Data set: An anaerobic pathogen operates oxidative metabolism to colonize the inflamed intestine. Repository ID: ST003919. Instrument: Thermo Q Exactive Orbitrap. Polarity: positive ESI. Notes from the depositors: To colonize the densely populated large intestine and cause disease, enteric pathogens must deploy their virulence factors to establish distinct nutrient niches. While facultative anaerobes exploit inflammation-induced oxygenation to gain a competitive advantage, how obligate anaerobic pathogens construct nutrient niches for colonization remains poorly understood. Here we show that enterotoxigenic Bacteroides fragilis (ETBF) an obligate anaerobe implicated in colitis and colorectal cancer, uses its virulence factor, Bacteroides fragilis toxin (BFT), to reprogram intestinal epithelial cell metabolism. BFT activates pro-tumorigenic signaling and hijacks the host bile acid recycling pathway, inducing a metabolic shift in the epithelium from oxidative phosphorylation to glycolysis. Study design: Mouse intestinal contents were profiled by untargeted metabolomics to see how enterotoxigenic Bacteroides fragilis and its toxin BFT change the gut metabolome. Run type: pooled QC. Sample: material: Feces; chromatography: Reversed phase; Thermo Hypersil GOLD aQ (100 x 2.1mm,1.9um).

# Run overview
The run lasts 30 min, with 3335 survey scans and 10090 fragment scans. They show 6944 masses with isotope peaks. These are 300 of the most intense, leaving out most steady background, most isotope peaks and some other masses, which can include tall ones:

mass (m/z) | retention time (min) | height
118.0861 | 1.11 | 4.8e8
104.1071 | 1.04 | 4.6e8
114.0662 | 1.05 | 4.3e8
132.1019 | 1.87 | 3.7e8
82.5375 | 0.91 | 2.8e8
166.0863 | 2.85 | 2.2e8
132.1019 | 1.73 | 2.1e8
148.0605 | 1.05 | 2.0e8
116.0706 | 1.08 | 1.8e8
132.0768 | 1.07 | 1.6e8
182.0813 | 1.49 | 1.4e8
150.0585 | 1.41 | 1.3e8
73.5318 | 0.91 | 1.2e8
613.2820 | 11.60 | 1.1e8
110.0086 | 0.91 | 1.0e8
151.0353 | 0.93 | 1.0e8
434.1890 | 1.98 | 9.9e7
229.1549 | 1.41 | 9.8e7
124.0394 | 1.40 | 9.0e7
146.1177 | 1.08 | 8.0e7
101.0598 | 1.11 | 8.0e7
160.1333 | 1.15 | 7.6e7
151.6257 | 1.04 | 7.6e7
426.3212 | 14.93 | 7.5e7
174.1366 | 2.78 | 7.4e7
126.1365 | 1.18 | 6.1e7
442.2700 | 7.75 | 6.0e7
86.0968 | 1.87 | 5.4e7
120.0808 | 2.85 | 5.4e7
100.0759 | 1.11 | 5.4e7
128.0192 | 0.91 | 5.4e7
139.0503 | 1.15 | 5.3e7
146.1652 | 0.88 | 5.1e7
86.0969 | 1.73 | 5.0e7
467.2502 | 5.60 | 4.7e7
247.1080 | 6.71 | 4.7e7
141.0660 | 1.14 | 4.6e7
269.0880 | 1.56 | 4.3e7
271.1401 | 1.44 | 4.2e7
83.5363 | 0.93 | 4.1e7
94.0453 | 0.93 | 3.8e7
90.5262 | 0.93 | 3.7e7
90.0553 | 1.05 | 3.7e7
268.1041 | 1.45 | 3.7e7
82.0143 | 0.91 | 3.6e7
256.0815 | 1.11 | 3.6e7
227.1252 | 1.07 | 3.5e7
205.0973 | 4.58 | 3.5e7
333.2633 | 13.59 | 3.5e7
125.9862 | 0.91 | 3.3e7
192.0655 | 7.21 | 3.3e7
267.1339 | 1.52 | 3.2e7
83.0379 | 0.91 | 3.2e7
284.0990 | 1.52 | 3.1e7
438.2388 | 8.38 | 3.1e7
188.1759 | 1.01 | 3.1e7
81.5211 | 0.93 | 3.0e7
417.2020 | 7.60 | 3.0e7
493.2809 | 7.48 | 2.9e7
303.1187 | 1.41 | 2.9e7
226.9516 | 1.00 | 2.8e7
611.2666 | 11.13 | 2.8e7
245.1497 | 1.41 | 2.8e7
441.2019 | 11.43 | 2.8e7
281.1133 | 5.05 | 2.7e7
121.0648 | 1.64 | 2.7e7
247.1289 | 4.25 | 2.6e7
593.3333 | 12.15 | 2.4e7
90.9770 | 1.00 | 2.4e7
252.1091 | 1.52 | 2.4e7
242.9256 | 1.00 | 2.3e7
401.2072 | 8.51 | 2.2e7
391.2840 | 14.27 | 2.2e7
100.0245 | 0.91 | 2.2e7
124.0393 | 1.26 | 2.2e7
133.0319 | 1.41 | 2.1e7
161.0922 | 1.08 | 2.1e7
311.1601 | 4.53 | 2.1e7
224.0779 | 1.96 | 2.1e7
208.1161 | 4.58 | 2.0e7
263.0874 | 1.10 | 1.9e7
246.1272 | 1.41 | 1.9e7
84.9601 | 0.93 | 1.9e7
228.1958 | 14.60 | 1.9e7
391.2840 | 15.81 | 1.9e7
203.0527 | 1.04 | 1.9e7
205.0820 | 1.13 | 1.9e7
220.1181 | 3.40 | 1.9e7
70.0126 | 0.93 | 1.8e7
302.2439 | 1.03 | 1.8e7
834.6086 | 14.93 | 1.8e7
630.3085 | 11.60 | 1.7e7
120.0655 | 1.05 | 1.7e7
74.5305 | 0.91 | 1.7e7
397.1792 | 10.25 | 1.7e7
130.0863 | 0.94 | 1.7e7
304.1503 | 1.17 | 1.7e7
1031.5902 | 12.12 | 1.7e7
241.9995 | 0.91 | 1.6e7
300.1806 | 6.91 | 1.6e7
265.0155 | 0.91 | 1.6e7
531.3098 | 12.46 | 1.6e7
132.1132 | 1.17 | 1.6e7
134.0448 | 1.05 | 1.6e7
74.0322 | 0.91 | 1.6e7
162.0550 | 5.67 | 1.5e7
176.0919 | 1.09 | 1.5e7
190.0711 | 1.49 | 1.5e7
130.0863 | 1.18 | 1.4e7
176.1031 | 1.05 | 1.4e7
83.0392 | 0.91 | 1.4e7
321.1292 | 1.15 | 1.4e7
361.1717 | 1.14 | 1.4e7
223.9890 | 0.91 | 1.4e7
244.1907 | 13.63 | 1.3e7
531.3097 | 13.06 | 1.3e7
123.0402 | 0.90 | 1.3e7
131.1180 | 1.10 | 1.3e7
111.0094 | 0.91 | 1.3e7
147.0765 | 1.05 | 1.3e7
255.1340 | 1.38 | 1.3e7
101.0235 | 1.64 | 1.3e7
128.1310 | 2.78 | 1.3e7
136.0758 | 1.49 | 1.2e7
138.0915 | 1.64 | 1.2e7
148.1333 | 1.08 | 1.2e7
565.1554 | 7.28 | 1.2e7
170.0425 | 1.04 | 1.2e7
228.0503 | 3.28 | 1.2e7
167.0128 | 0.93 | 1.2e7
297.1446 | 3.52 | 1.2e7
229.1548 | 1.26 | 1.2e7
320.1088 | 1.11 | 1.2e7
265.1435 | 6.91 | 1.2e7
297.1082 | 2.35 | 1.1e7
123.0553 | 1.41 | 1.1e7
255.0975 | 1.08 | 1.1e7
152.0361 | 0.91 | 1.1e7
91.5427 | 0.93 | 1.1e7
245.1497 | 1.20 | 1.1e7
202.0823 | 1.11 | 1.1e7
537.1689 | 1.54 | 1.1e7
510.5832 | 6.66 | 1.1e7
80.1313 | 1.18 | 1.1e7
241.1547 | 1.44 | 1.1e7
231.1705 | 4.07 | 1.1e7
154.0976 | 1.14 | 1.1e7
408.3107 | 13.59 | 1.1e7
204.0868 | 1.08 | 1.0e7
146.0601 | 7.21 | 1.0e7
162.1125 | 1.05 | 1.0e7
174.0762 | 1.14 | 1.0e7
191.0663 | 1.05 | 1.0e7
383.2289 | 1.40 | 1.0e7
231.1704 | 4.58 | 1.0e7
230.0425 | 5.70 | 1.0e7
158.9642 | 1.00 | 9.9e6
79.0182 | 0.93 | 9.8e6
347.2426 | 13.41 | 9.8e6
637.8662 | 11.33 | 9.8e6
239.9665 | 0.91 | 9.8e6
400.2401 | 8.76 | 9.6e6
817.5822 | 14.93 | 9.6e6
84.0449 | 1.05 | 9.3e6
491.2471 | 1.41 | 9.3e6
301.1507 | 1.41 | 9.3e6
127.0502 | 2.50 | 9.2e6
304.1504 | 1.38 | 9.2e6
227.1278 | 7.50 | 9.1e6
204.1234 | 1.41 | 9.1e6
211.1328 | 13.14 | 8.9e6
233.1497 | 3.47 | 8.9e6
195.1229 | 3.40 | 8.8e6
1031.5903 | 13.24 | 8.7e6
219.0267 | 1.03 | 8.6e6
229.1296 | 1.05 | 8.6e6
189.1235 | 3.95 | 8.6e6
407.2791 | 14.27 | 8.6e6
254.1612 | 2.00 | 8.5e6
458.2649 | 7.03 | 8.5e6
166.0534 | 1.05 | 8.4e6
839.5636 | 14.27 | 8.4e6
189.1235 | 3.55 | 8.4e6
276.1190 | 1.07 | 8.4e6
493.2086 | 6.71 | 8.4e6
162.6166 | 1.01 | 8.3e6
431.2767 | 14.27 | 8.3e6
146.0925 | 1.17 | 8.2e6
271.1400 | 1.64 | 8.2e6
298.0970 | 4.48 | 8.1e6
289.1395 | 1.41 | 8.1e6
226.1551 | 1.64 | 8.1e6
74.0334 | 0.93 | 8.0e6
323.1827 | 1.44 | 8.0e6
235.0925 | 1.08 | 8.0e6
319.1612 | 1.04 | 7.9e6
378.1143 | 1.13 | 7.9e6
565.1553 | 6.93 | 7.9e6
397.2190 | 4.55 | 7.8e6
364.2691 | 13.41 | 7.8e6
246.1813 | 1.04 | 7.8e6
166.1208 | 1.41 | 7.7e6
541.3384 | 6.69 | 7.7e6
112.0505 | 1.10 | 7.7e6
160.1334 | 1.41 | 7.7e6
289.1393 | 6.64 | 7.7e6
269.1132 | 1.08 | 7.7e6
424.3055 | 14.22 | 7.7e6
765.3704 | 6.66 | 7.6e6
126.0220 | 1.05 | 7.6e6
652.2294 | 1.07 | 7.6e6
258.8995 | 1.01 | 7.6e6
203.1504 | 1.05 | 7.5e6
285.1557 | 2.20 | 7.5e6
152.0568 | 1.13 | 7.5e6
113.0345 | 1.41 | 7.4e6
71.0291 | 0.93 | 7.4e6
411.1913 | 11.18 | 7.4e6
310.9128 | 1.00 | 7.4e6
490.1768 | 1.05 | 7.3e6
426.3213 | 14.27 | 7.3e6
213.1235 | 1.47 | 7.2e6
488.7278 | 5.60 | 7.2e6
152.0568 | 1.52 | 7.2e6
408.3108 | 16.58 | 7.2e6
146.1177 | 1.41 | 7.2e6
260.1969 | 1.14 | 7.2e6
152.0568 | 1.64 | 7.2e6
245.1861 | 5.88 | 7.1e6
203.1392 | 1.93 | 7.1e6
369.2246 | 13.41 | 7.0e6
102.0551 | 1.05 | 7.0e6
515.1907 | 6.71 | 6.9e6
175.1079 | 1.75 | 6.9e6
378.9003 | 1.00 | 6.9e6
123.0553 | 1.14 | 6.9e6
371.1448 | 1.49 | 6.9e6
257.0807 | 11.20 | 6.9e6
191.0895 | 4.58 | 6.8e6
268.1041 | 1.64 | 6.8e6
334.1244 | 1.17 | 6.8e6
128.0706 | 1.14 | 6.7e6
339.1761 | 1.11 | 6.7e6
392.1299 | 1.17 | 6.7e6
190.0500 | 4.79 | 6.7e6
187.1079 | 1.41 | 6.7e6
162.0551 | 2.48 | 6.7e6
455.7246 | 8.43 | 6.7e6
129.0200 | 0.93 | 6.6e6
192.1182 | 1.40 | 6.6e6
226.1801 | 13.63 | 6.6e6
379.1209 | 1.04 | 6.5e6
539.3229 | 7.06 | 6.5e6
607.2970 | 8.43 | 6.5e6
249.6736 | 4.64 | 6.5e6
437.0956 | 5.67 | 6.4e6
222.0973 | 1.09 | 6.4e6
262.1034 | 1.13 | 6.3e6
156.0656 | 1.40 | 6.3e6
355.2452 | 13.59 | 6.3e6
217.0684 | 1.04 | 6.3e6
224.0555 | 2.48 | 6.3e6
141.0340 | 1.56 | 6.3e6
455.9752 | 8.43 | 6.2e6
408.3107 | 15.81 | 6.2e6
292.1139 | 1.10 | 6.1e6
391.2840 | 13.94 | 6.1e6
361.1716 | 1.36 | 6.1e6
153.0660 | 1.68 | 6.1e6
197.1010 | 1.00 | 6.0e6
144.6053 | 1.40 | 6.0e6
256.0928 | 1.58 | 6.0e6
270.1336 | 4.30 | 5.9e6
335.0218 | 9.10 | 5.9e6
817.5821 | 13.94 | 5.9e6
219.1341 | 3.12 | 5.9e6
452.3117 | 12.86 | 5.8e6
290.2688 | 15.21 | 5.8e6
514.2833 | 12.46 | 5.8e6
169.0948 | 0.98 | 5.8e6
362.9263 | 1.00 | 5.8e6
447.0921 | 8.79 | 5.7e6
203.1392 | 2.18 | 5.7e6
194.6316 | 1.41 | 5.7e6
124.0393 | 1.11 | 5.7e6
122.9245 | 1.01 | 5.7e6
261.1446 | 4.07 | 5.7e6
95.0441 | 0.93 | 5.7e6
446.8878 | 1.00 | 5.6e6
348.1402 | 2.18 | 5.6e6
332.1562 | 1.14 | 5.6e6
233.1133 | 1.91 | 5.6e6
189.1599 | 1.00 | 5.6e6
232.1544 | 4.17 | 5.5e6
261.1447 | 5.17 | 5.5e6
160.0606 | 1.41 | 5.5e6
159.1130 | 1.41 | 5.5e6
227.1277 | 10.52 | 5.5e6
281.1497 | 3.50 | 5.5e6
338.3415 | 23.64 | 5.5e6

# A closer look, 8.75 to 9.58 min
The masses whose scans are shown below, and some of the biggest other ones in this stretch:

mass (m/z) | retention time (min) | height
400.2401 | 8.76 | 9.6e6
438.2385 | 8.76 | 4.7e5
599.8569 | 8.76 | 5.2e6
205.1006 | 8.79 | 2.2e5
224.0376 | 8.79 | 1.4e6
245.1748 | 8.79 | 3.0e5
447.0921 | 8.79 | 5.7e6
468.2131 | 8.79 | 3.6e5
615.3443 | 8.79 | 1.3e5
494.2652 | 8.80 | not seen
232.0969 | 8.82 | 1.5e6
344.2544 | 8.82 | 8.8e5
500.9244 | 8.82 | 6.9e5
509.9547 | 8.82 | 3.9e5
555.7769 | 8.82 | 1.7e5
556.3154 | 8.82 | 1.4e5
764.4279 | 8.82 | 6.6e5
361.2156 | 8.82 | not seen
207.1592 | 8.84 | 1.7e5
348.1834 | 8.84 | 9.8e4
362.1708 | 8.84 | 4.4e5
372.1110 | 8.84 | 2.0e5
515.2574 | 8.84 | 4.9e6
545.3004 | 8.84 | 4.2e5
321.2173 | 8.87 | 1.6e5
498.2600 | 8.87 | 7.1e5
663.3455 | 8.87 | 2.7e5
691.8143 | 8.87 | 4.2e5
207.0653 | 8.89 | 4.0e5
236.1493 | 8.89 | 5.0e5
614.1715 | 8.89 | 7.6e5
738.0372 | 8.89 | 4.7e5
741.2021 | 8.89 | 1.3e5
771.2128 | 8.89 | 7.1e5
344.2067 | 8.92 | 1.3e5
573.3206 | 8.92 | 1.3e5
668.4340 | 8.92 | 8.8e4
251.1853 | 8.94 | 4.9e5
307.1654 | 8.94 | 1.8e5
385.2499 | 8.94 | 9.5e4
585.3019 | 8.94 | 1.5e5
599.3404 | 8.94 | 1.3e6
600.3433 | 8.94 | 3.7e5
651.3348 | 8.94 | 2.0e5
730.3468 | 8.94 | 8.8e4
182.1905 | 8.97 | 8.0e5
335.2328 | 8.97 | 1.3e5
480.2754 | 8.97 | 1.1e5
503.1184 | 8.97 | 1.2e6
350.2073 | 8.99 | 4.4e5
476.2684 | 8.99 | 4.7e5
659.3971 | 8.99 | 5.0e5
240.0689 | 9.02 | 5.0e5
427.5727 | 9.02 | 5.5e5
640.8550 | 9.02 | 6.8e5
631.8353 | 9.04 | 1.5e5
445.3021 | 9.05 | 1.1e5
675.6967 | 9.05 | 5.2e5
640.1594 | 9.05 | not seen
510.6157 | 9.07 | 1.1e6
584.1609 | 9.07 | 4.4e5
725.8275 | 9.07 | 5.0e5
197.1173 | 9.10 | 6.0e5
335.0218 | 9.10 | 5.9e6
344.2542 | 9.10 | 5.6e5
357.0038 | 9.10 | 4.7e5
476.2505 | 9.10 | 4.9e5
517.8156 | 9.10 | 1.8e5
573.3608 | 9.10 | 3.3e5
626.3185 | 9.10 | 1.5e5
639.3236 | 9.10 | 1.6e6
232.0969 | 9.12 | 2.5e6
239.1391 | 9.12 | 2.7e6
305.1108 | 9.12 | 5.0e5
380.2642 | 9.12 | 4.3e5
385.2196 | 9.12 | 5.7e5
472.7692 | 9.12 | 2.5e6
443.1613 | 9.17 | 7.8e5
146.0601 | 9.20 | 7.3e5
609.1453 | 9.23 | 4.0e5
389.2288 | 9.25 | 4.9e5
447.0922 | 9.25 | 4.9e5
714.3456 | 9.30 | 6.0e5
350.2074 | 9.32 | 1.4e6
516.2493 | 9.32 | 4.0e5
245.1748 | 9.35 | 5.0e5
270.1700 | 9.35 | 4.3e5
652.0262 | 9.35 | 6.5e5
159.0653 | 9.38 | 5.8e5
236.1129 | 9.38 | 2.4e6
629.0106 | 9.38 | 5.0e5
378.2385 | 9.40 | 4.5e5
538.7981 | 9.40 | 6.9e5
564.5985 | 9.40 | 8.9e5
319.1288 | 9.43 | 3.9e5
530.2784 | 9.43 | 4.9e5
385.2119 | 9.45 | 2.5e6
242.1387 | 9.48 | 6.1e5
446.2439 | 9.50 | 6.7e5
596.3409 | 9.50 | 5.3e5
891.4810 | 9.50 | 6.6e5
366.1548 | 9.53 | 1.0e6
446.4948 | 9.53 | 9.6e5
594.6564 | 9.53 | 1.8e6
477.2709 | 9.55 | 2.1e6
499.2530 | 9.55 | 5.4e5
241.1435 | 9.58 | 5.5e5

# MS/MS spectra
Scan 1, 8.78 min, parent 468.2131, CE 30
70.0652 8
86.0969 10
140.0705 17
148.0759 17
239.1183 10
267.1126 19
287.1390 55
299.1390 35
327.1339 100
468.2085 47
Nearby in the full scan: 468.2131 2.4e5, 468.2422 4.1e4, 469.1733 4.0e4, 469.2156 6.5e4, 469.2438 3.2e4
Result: Ion C25H30N3O6+; neutral C25H29N3O6, RDBE 13; structure open.
Assigned peaks: m/z 468.2085 C25H30N3O6+ (precursor); m/z 327.1339 C18H19N2O4+; m/z 299.1390 C17H19N2O3+; m/z 287.1390 C16H19N2O3+; m/z 267.1126 C16H15N2O2+; m/z 239.1183 C15H15N2O+; m/z 148.0759 C9H10NO+; m/z 140.0705 C7H10NO2+; m/z 86.0969 C5H12N+; m/z 70.0652 C4H8N+

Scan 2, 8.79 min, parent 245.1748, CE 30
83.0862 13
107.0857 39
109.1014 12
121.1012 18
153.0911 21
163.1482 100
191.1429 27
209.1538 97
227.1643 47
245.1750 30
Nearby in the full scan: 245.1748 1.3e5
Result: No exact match. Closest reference: 3-hydroxylauric acid, CCCCCCCCCC(O)CC(=O)O ([M+H]+ 217.1798), shifted by +27.9949 (+CO). (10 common, 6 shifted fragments) Likely C13H24O4, observed as [M+H]+. The link is tentative.
Assigned peaks: m/z 245.1750 C13H25O4+ (precursor); m/z 227.1643 C13H23O3+ (loss of H2O); m/z 209.1538 C13H21O2+ (loss of 2 H2O); m/z 191.1429 C13H19O+ (loss of 3 H2O); m/z 163.1482 C12H19+; m/z 121.1012 C9H13+; m/z 109.1014 C8H13+; m/z 107.0857 C8H11+; m/z 83.0862 C6H11+

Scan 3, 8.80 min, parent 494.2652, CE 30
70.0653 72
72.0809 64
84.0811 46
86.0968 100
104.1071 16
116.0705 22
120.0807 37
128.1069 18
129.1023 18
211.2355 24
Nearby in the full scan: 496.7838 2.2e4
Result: Candidate ion formulas, none certain: C28H36N3O5+, score 0.62. The first would be C28H35N3O5 as [M+H]+. If C28H36N3O5+: assigned ions: 129.1023 C6H13N2O+, 128.1069 C7H14NO+, 120.0807 C8H10N+, 116.0705 C5H10NO2+, 104.1071 C5H14NO+, 86.0968 C5H12N+, 84.0811 C5H10N+, 72.0809 C4H10N+, 70.0653 C4H8N+. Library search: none.

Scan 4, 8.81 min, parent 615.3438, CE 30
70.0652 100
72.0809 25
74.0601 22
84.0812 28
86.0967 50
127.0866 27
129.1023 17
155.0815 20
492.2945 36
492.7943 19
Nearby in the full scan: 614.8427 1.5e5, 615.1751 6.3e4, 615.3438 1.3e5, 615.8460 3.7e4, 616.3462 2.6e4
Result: Small ions: 155.0815 C7H11N2O2+, 129.1023 C6H13N2O+, 127.0866 C6H11N2O+, 86.0967 C5H12N+, 84.0812 C5H10N+, 74.0601 C3H8NO+, 72.0809 C4H10N+, 70.0652 C4H8N+. Possible markers: 86.0967 (leucine or isoleucine immonium), 84.0812 (lysine or pipecolate immonium), 70.0652 (proline immonium). Candidate ion formulas, none certain: C29H53N4O6P2+, score 0.30. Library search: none. The spectrum may be mixed.

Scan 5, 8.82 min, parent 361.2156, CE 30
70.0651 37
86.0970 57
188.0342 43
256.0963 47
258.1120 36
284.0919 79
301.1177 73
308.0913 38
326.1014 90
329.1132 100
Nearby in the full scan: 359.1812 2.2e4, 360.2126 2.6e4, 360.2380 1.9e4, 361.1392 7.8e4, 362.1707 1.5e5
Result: Small ions: 86.0970 C5H12N+, 70.0651 C4H8N+. Possible markers: 86.0970 (leucine or isoleucine immonium), 70.0651 (proline immonium). No confident formula. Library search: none.

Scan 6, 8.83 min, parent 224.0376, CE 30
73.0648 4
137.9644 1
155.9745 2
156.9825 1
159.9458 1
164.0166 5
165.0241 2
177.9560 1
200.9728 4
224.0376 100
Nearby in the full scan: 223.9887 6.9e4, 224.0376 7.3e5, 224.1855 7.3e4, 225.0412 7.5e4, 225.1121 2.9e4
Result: Ion C10H10NO3S+, likely [M+H]+ of C10H9NO3S; structure open.

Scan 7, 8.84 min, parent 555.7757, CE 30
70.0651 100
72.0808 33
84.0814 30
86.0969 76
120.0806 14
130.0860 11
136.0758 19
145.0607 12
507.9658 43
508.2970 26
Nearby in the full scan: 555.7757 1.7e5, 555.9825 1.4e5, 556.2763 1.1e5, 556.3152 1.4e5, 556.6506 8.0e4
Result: Small ions: 145.0607 C5H9N2O3+, 136.0758 C8H10NO+, 130.0860 C6H12NO2+, 120.0806 C8H10N+, 86.0969 C5H12N+, 84.0814 C5H10N+, 72.0808 C4H10N+, 70.0651 C4H8N+. Possible markers: 136.0758 (tyrosine immonium), 86.0969 (leucine or isoleucine immonium), 84.0814 (lysine or pipecolate immonium). No confident formula. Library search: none. The spectrum may be mixed.

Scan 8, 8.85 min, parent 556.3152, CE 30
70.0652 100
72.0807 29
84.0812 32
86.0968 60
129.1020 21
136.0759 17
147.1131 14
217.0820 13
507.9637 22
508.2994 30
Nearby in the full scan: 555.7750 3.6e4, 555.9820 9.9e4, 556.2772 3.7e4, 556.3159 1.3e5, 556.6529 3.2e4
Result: Small ions: 147.1131 C6H15N2O2+, 136.0759 C8H10NO+, 129.1020 C6H13N2O+, 86.0968 C5H12N+, 84.0812 C5H10N+, 72.0807 C4H10N+, 70.0652 C4H8N+. Possible markers: 136.0759 (tyrosine immonium), 86.0968 (leucine or isoleucine immonium), 84.0812 (lysine or pipecolate immonium). No confident formula. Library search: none. The spectrum may be mixed.

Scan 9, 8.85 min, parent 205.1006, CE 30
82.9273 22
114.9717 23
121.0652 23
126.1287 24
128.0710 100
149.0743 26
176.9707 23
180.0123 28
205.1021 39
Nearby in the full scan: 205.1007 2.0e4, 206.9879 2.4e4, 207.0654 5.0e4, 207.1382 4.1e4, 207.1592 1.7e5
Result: Ion C8H17N2O2S+, likely [M+H]+ of C8H16N2O2S; structure open. Class: Carboxylic acids and derivatives. A better scan would help confirm this.
Assigned peaks: m/z 205.1021 C8H17N2O2S+ (precursor); m/z 149.0743 C5H13N2OS+ (loss of C3H4O); m/z 128.0710 C6H10NO2+ (loss of C2H7NS); m/z 126.1287 C8H16N+ (loss of HNO2S); m/z 121.0652 C8H9O+

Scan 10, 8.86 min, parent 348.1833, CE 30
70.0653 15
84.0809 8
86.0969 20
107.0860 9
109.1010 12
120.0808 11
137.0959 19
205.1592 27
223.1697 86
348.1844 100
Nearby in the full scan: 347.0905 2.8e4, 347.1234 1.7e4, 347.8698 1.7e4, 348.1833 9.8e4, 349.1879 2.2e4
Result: Small ions: 137.0959 C9H13O+, 120.0808 C8H10N+, 109.1010 C8H13+, 107.0860 C8H11+, 86.0969 C5H12N+, 84.0809 C5H10N+, 70.0653 C4H8N+. Possible markers: 86.0969 (leucine or isoleucine immonium), 70.0653 (proline immonium). Candidate ion formulas, none certain: C18H27N3O2P+, score 0.23; C16H30NO5S+, score 0.15. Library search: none.

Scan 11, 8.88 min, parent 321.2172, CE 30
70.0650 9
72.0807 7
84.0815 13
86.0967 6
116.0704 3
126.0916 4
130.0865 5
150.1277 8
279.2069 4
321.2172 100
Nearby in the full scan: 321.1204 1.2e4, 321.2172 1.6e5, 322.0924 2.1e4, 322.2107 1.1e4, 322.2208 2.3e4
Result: Neutral losses: C2H2O to 279.2069. Small ions: 150.1277 C10H16N+, 130.0865 C6H12NO2+, 126.0916 C7H12NO+, 116.0704 C5H10NO2+, 86.0967 C5H12N+, 72.0807 C4H10N+, 70.0650 C4H8N+. Possible markers: 86.0967 (leucine or isoleucine immonium), 70.0650 (proline immonium). No confident formula. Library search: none.

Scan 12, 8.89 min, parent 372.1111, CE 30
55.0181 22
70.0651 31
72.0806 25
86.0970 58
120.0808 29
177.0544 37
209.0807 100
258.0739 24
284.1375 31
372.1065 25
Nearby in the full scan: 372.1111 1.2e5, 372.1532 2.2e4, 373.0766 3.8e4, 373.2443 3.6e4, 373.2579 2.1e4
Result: Ion C16H22NO7S+, likely [M+H]+ of C16H21NO7S; structure open. A better scan would help confirm this.
Assigned peaks: m/z 258.0739 C11H14O7+•; m/z 209.0807 C11H13O4+; m/z 177.0544 C10H9O3+; m/z 120.0808 C8H10N+; m/z 86.0970 C5H12N+; m/z 72.0806 C4H10N+; m/z 70.0651 C4H8N+; m/z 55.0181 C3H3O+

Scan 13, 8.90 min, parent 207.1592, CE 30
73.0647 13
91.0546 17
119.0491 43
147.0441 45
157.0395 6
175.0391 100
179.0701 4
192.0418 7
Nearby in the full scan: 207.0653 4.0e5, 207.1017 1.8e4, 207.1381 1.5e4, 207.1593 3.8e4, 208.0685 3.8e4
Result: Composition C10H23O4+; not identified further. A better scan would help confirm this. Much of the strong signal is not assigned to this ion. The spectrum may be mixed.

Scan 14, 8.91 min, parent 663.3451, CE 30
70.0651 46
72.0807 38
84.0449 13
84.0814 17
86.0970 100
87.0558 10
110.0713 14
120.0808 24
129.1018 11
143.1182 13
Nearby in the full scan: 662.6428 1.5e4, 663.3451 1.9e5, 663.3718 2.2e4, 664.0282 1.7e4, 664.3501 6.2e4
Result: Ion C30H47N8O9+, likely [M+H]+ of C30H46N8O9; structure open. Class: Polypeptides. A better scan would help confirm this.
Assigned peaks: m/z 143.1182 C7H15N2O+; m/z 129.1018 C6H13N2O+; m/z 120.0808 C8H10N+; m/z 110.0713 C5H8N3+; m/z 87.0558 C3H7N2O+; m/z 86.0970 C5H12N+; m/z 84.0814 C5H10N+; m/z 84.0449 C4H6NO+; m/z 72.0807 C4H10N+; m/z 70.0651 C4H8N+

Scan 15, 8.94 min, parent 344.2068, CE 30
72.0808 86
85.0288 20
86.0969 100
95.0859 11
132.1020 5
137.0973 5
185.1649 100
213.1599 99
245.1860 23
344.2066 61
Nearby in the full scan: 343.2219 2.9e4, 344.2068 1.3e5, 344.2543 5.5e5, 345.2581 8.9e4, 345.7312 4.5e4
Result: Tentatively the lipid CAR 10:2;O2 (C17H29NO6, [M+H]+). The spectrum may be mixed.

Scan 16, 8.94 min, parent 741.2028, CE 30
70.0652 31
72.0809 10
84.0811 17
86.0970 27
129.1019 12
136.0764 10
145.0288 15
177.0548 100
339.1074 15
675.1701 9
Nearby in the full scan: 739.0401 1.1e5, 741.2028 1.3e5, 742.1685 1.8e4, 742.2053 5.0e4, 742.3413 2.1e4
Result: Small ions: 136.0764 C8H10NO+, 86.0970 C5H12N+, 84.0811 C5H10N+, 72.0809 C4H10N+, 70.0652 C4H8N+. Possible markers: 86.0970 (leucine or isoleucine immonium), 84.0811 (lysine or pipecolate immonium), 70.0652 (proline immonium). No confident formula. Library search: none.

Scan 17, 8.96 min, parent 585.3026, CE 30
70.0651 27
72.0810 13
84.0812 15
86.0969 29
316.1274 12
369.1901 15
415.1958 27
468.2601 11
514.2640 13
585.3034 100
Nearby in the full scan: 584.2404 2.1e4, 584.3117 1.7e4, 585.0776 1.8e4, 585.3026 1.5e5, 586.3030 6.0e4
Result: Ion C27H42N6NaO7+, likely [M+Na]+ of C27H42N6O7; structure open. Class: Carboxylic acids and derivatives. This ion alone may not settle the call.
Assigned peaks: m/z 585.3034 C27H42N6NaO7+ (precursor); m/z 514.2640 C24H37N5NaO6+ (loss of C3H5NO); m/z 415.1958 C19H28N4NaO5+; m/z 316.1274 C14H19N3NaO4+; m/z 86.0969 C5H12N+; m/z 84.0812 C5H10N+; m/z 72.0810 C4H10N+; m/z 70.0651 C4H8N+

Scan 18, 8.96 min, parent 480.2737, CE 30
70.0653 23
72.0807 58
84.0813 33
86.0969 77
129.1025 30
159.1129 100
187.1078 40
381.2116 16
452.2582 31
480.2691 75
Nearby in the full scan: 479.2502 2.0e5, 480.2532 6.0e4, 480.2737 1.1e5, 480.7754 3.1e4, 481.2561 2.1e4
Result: Small ions: 159.1129 C7H15N2O2+, 129.1025 C6H13N2O+, 86.0969 C5H12N+, 84.0813 C5H10N+, 72.0807 C4H10N+, 70.0653 C4H8N+. Possible markers: 86.0969 (leucine or isoleucine immonium), 84.0813 (lysine or pipecolate immonium), 70.0653 (proline immonium). No confident formula. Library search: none.

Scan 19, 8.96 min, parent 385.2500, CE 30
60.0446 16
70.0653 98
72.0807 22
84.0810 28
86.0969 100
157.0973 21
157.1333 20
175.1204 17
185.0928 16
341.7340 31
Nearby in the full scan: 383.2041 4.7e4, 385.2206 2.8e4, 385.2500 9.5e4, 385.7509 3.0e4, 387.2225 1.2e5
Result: Small ions: 157.1333 C8H17N2O+, 157.0973 C7H13N2O2+, 86.0969 C5H12N+, 84.0810 C5H10N+, 72.0807 C4H10N+, 70.0653 C4H8N+, 60.0446 C2H6NO+. Possible markers: 86.0969 (leucine or isoleucine immonium), 84.0810 (lysine or pipecolate immonium), 70.0653 (proline immonium). No confident formula. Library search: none.

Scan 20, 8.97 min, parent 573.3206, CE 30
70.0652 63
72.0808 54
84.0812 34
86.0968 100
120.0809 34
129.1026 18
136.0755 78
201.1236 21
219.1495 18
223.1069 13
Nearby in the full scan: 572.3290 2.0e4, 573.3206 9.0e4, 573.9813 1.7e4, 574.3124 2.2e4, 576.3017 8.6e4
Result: Small ions: 136.0755 C8H10NO+, 129.1026 C6H13N2O+, 120.0809 C8H10N+, 86.0968 C5H12N+, 84.0812 C5H10N+, 72.0808 C4H10N+, 70.0652 C4H8N+. Possible markers: 136.0755 (tyrosine immonium), 120.0809 (phenylalanine immonium), 86.0968 (leucine or isoleucine immonium). Candidate ion formulas, none certain: C28H49N2O8S+, score 0.33. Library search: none.

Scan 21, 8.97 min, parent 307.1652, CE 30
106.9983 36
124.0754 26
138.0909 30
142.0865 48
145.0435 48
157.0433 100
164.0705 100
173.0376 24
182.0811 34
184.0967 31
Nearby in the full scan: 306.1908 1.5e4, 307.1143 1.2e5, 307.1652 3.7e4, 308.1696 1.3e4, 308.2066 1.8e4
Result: Composition C16H23N2O4+; not identified further. A better scan would help confirm this. The spectrum may be mixed.
Assigned peaks: m/z 184.0967 C9H14NO3+; m/z 182.0811 C9H12NO3+; m/z 164.0705 C9H10NO2+; m/z 142.0865 C7H12NO2+; m/z 138.0909 C8H12NO+; m/z 124.0754 C7H10NO+

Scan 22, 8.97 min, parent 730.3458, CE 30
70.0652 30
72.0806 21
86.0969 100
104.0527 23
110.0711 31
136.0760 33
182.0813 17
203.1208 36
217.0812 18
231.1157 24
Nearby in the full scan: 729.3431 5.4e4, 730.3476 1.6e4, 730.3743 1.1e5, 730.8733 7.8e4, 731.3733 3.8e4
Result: Small ions: 136.0760 C8H10NO+, 110.0711 C5H8N3+, 86.0969 C5H12N+, 72.0806 C4H10N+, 70.0652 C4H8N+. Possible markers: 136.0760 (tyrosine immonium), 110.0711 (histidine immonium), 86.0969 (leucine or isoleucine immonium). Candidate ion formulas, none certain: C40H52N5O4S2+, score 0.29. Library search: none. The spectrum may be mixed.

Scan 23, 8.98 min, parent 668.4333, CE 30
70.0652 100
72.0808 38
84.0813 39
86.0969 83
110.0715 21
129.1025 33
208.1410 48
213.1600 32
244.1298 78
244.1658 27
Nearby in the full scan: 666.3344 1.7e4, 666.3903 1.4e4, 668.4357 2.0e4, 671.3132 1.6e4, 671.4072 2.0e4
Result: Ion formula probably C32H58N7O8+.
Assigned peaks: m/z 244.1658 C11H22N3O3+; m/z 213.1600 C11H21N2O2+; m/z 208.1410 C6H18N5O3+; m/z 129.1025 C6H13N2O+; m/z 110.0715 C5H8N3+; m/z 86.0969 C5H12N+; m/z 84.0813 C5H10N+; m/z 72.0808 C4H10N+; m/z 70.0652 C4H8N+

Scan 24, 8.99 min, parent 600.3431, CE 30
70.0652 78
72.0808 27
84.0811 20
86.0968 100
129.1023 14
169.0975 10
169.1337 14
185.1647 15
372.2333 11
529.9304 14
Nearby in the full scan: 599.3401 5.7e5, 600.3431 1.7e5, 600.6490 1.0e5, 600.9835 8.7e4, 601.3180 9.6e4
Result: Ion C27H47N6O9+, likely [M+H]+ of C27H46N6O9; structure open. Class: Polypeptides. What was isolated is the M+1 isotope of that ion. The spectrum may be mixed.

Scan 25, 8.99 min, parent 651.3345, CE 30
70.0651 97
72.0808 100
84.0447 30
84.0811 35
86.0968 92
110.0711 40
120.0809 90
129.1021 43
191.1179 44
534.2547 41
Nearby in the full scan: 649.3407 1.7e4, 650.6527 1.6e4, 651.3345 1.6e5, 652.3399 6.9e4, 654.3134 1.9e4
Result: Small ions: 129.1021 C6H13N2O+, 120.0809 C8H10N+, 110.0711 C5H8N3+, 86.0968 C5H12N+, 84.0811 C5H10N+, 84.0447 C4H6NO+, 72.0808 C4H10N+, 70.0651 C4H8N+. Possible markers: 120.0809 (phenylalanine immonium), 110.0711 (histidine immonium), 86.0968 (leucine or isoleucine immonium). Candidate ion formulas, none certain: C29H51N2O14+, score 0.24. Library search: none.

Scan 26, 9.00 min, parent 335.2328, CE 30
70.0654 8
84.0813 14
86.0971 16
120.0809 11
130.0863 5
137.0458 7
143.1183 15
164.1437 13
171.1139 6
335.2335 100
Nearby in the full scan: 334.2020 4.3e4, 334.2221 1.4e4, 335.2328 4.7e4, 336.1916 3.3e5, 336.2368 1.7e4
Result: Ion formula probably C19H31N2O3+.
Assigned peaks: m/z 335.2335 C19H31N2O3+ (precursor); m/z 171.1139 C8H15N2O2+; m/z 164.1437 C11H18N+; m/z 143.1183 C7H15N2O+; m/z 130.0863 C6H12NO2+; m/z 120.0809 C8H10N+; m/z 86.0971 C5H12N+; m/z 84.0813 C5H10N+; m/z 70.0654 C4H8N+

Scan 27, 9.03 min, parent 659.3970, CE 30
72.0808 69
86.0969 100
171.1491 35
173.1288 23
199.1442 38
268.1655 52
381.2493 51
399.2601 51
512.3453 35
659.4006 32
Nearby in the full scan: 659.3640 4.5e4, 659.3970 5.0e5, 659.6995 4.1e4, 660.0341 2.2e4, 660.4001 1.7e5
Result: Ion C30H55N6O10+, likely [M+H]+ of C30H54N6O10; structure open. Class: Carboxylic acids and derivatives.
Assigned peaks: m/z 659.4006 C30H55N6O10+ (precursor); m/z 512.3453 C25H46N5O6+; m/z 268.1655 C13H22N3O3+; m/z 199.1442 C10H19N2O2+; m/z 173.1288 C8H17N2O2+; m/z 171.1491 C9H19N2O+; m/z 86.0969 C5H12N+; m/z 72.0808 C4H10N+

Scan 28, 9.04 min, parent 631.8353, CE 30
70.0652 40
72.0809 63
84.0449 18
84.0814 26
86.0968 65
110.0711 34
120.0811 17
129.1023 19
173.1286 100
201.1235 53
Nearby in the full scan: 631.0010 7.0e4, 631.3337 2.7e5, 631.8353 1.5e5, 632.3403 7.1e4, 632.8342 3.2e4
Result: Small ions: 173.1286 C8H17N2O2+, 129.1023 C6H13N2O+, 120.0811 C8H10N+, 110.0711 C5H8N3+, 86.0968 C5H12N+, 84.0814 C5H10N+, 84.0449 C4H6NO+, 72.0809 C4H10N+, 70.0652 C4H8N+. Possible markers: 120.0811 (phenylalanine immonium), 110.0711 (histidine immonium), 86.0968 (leucine or isoleucine immonium). No confident formula. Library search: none. The spectrum may be mixed.

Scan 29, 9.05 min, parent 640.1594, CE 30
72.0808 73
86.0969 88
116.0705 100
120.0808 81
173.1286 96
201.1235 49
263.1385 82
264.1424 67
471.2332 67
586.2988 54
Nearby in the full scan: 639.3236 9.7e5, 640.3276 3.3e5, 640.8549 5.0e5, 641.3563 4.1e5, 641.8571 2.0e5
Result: Small ions: 173.1286 C8H17N2O2+, 120.0808 C8H10N+, 116.0705 C5H10NO2+, 86.0969 C5H12N+, 72.0808 C4H10N+. Possible markers: 120.0808 (phenylalanine immonium), 86.0969 (leucine or isoleucine immonium). No confident formula. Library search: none.

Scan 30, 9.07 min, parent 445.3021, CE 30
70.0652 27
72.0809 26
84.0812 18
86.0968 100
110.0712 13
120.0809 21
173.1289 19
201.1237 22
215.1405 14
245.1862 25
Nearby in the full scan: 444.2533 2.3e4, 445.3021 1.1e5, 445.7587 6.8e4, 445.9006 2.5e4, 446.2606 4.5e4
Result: Ion C21H41N4O6+, likely [M+H]+ of C21H40N4O6; structure open.
Assigned peaks: m/z 245.1862 C12H25N2O3+; m/z 201.1237 C9H17N2O3+; m/z 173.1289 C8H17N2O2+; m/z 120.0809 C8H10N+; m/z 110.0712 C5H8N3+; m/z 86.0968 C5H12N+; m/z 84.0812 C5H10N+; m/z 72.0809 C4H10N+; m/z 70.0652 C4H8N+

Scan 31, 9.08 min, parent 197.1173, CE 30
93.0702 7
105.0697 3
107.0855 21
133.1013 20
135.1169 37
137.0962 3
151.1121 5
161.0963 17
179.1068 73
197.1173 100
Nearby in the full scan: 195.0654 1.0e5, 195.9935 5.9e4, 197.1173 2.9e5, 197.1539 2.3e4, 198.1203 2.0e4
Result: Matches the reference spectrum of Loliolide. Formula C11H16O3, ion [M+H]+, structure CC1(C)CC(O)CC2(C)OC(=O)C=C12. Belongs to Organoheterocyclic compounds / Benzofurans.
Assigned peaks: m/z 197.1173 C11H17O3+ (precursor); m/z 179.1068 C11H15O2+ (loss of H2O); m/z 161.0963 C11H13O+ (loss of 2 H2O); m/z 151.1121 C10H15O+ (loss of CH2O2); m/z 137.0962 C9H13O+ (loss of C2H4O2); m/z 135.1169 C10H15+ (loss of CH2O3); m/z 133.1013 C10H13+ (loss of CH2O2 + H2O); m/z 107.0855 C8H11+ (loss of C3H6O3); m/z 105.0697 C8H9+ (loss of C3H8O3); m/z 93.0702 C7H9+

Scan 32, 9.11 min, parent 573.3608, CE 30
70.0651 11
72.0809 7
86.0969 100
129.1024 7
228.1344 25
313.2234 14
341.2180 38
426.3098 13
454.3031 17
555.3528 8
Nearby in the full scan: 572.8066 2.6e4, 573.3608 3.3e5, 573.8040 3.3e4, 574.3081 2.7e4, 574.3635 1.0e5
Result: Ion C26H49N6O8+, likely [M+H]+ of C26H48N6O8; structure open.
Assigned peaks: m/z 454.3031 C22H40N5O5+; m/z 313.2234 C15H29N4O3+; m/z 228.1344 C10H18N3O3+; m/z 129.1024 C6H13N2O+; m/z 86.0969 C5H12N+; m/z 72.0809 C4H10N+; m/z 70.0651 C4H8N+

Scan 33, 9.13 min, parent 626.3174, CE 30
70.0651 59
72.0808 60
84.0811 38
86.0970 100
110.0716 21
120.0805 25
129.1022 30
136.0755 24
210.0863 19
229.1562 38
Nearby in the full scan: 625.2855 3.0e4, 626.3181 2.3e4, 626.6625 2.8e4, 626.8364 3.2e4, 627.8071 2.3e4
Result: Small ions: 136.0755 C8H10NO+, 129.1022 C6H13N2O+, 120.0805 C8H10N+, 110.0716 C5H8N3+, 86.0970 C5H12N+, 84.0811 C5H10N+, 72.0808 C4H10N+, 70.0651 C4H8N+. Possible markers: 136.0755 (tyrosine immonium), 120.0805 (phenylalanine immonium), 110.0716 (histidine immonium). No confident formula. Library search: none. The spectrum may be mixed.

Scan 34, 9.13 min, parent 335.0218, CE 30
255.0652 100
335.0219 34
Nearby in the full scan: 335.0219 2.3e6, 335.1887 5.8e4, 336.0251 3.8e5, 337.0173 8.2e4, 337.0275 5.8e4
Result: Ion C15H11O7S+, likely [M+H]+ of C15H10O7S; structure open.
Assigned peaks: m/z 335.0219 C15H11O7S+ (precursor); m/z 255.0652 C15H11O4+ (loss of SO3)
Structure candidates for C15H10O7S [M+H]+, most likely first: Daidzein 4'-sulfate, O=c1c(-c2ccc(OS(=O)(=O)O)cc2)coc2cc(O)ccc12: 0.19; [3-(4-hydroxyphenyl)-4-oxochromen-7-yl] hydrogen sulfate, O=c1c(-c2ccc(O)cc2)coc2cc(OS(=O)(=O)O)ccc12: 0.06; none of these: 0.75

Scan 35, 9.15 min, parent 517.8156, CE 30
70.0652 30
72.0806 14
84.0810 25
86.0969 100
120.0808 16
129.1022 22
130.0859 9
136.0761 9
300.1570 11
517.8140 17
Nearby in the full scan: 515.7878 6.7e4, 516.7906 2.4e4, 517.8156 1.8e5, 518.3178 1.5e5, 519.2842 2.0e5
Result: Small ions: 136.0761 C8H10NO+, 130.0859 C6H12NO2+, 129.1022 C6H13N2O+, 120.0808 C8H10N+, 86.0969 C5H12N+, 84.0810 C5H10N+, 72.0806 C4H10N+, 70.0652 C4H8N+. Possible markers: 120.0808 (phenylalanine immonium), 86.0969 (leucine or isoleucine immonium), 84.0810 (lysine or pipecolate immonium). No confident formula. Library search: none.

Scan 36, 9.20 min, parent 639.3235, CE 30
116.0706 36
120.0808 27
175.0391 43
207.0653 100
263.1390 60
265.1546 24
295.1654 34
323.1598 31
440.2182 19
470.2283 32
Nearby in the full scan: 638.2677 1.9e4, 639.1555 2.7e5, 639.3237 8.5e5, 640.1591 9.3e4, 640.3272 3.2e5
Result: Ion C30H47N4O11+, likely [M+H]+ of C30H46N4O11; structure open. Class: Carboxylic acids and derivatives.
Assigned peaks: m/z 440.2182 C26H32O6+•; m/z 323.1598 C16H23N2O5+; m/z 295.1654 C15H23N2O4+; m/z 265.1546 C14H21N2O3+; m/z 263.1390 C14H19N2O3+; m/z 207.0653 C11H11O4+; m/z 175.0391 C10H7O3+; m/z 120.0808 C8H10N+; m/z 116.0706 C5H10NO2+
Structure candidates for C30H46N4O11 [M+H]+, most likely first: CC(C)CC(NC(=O)C(NCC(=O)C(O)C(O)C(O)CO)C(C)O)C(=O)NC(Cc1ccccc1)C(=O)N1CCCC1C(=O)O (in silico): 0.21; none of these: 0.79

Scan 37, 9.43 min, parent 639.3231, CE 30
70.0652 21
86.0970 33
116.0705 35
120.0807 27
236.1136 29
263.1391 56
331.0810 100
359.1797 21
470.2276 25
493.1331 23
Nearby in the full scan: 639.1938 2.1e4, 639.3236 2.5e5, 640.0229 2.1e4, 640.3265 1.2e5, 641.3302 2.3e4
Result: Ion C30H47N4O11+, likely [M+H]+ of C30H46N4O11; structure open. Class: Carboxylic acids and derivatives. A better scan would help confirm this.
Assigned peaks: m/z 470.2276 C22H34N2O9+•; m/z 331.0810 C17H15O7+; m/z 263.1391 C14H19N2O3+; m/z 236.1136 C9H18NO6+; m/z 120.0807 C8H10N+; m/z 116.0705 C5H10NO2+; m/z 86.0970 C5H12N+; m/z 70.0652 C4H8N+
Structure candidates for C30H46N4O11 [M+H]+, most likely first: CCC(C)C(NC(=O)C(NCC(=O)C(O)C(O)C(O)CO)C(C)O)C(=O)NC(Cc1ccccc1)C(=O)N1CCCC1C(=O)O (in silico): 0.18; none of these: 0.82

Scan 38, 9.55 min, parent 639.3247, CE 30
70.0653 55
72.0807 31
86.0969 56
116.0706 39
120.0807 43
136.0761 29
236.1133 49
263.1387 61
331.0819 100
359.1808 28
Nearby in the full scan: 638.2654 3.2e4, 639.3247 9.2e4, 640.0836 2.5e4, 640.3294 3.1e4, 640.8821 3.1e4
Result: Ion C30H47N4O11+, likely [M+H]+ of C30H46N4O11; structure open. Class: Carboxylic acids and derivatives. A better scan would help confirm this.
Assigned peaks: m/z 359.1808 C16H27N2O7+; m/z 263.1387 C14H19N2O3+; m/z 236.1133 C9H18NO6+; m/z 136.0761 C8H10NO+; m/z 120.0807 C8H10N+; m/z 116.0706 C5H10NO2+; m/z 86.0969 C5H12N+; m/z 72.0807 C4H10N+; m/z 70.0653 C4H8N+
Structure candidates for C30H46N4O11 [M+H]+, most likely first: CCC(C)C(NC(=O)C(NCC(=O)C(O)C(O)C(O)CO)C(C)O)C(=O)NC(Cc1ccccc1)C(=O)N1CCCC1C(=O)O (in silico): 0.08; CC(C)CC(NC(=O)C(NCC(=O)C(O)C(O)C(O)CO)C(C)O)C(=O)NC(Cc1ccccc1)C(=O)N1CCCC1C(=O)O (in silico): 0.06; none of these: 0.86

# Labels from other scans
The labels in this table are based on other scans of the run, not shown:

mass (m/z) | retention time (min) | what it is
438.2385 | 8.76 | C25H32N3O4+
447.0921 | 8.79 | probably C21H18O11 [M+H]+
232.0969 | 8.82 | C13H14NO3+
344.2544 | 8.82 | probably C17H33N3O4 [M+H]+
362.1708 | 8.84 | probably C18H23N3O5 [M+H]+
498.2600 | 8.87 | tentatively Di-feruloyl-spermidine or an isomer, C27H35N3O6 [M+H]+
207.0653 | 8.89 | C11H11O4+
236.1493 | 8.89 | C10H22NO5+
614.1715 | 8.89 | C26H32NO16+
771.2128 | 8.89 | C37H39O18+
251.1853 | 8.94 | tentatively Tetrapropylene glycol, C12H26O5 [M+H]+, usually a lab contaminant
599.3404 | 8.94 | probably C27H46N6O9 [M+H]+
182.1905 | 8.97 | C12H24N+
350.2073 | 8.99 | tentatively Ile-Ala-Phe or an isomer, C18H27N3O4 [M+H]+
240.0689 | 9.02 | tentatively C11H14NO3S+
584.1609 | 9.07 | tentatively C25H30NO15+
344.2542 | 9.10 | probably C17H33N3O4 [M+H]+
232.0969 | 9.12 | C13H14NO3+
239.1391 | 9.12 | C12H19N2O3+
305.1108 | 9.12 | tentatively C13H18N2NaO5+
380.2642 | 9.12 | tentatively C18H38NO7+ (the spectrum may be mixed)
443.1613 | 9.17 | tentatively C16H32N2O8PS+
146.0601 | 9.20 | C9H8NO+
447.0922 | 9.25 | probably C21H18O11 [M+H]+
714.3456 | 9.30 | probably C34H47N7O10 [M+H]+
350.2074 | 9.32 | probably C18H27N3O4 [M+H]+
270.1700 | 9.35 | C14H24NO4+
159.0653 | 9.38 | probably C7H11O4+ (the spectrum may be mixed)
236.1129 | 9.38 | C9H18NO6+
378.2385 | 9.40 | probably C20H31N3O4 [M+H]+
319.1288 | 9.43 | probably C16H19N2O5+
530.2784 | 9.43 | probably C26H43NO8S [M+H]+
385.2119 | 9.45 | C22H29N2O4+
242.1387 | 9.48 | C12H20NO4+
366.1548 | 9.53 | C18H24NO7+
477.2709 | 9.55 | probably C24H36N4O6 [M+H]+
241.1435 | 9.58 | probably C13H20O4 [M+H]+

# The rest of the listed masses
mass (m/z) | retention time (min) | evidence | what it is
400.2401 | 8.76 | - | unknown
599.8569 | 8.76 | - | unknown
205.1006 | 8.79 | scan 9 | probably C8H16N2O2S [M+H]+
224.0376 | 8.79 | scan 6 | probably C10H9NO3S [M+H]+
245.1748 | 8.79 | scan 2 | probably C13H24O4 [M+H]+
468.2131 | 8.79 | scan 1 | C25H30N3O6+
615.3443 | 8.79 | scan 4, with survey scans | probably an isotope peak of 614.8423
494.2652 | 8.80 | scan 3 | unknown
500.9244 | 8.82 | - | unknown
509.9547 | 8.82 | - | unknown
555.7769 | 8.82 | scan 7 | unknown
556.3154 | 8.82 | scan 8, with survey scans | probably an isotope peak of 555.9822
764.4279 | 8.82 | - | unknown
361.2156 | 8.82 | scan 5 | unknown
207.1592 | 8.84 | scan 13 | probably C10H23O4+ (the spectrum may be mixed)
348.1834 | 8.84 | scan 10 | unknown
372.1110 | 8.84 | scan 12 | probably C16H21NO7S [M+H]+
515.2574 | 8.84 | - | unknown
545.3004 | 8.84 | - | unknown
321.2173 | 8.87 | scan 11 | unknown
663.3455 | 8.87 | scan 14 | probably C30H46N8O9 [M+H]+
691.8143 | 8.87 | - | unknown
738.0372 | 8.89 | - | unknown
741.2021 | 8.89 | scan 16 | unknown
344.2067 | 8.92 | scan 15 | tentatively CAR 10:2;O2, C17H29NO6 [M+H]+ (the spectrum may be mixed)
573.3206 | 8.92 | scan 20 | unknown
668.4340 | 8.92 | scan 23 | tentatively C32H58N7O8+
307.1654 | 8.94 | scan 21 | probably C16H23N2O4+ (the spectrum may be mixed)
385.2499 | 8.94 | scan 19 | unknown
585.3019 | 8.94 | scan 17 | probably C27H42N6O7 [M+Na]+
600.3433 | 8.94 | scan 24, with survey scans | probably an isotope peak of 599.3404
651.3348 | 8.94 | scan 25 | unknown
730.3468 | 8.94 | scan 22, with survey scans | probably an isotope peak of 729.3450
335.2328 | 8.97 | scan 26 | tentatively C19H31N2O3+
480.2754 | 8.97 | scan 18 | unknown
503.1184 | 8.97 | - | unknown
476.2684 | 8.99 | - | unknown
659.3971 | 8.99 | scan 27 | probably C30H54N6O10 [M+H]+
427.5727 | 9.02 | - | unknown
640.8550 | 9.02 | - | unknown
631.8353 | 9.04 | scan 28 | unknown
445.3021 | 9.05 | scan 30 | probably C21H40N4O6 [M+H]+
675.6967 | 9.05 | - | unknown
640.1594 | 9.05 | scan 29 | unknown
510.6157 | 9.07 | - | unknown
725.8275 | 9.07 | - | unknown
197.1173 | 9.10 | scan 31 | putatively Loliolide, C11H16O3 [M+H]+
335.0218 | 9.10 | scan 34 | probably C15H10O7S [M+H]+
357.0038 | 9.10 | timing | probably [M+Na]+ of the molecule that gives 335.0218 (C15H10O7S)
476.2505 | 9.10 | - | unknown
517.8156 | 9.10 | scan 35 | unknown
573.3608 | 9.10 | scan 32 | probably C26H48N6O8 [M+H]+
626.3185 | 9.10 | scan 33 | unknown
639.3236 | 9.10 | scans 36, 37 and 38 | probably C30H46N4O11 [M+H]+
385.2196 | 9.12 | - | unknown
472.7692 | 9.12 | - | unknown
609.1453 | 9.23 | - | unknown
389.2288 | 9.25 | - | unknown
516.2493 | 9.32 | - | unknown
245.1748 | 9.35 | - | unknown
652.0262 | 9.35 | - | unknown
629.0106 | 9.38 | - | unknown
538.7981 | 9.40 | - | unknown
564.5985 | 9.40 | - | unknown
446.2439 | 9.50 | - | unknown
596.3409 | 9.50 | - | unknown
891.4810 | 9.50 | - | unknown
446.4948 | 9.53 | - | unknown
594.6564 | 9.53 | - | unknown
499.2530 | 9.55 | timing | probably [M+Na]+ of the molecule that gives 477.2709 (C24H36N4O6)

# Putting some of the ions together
- At 9.10 min, 2 masses probably come from one molecule, C15H10O7S: 335.0218 [M+H]+ and 357.0038 [M+Na]+.
- At 9.55 min, 2 masses probably come from one molecule, C24H36N4O6: 477.2709 [M+H]+ and 499.2530 [M+Na]+.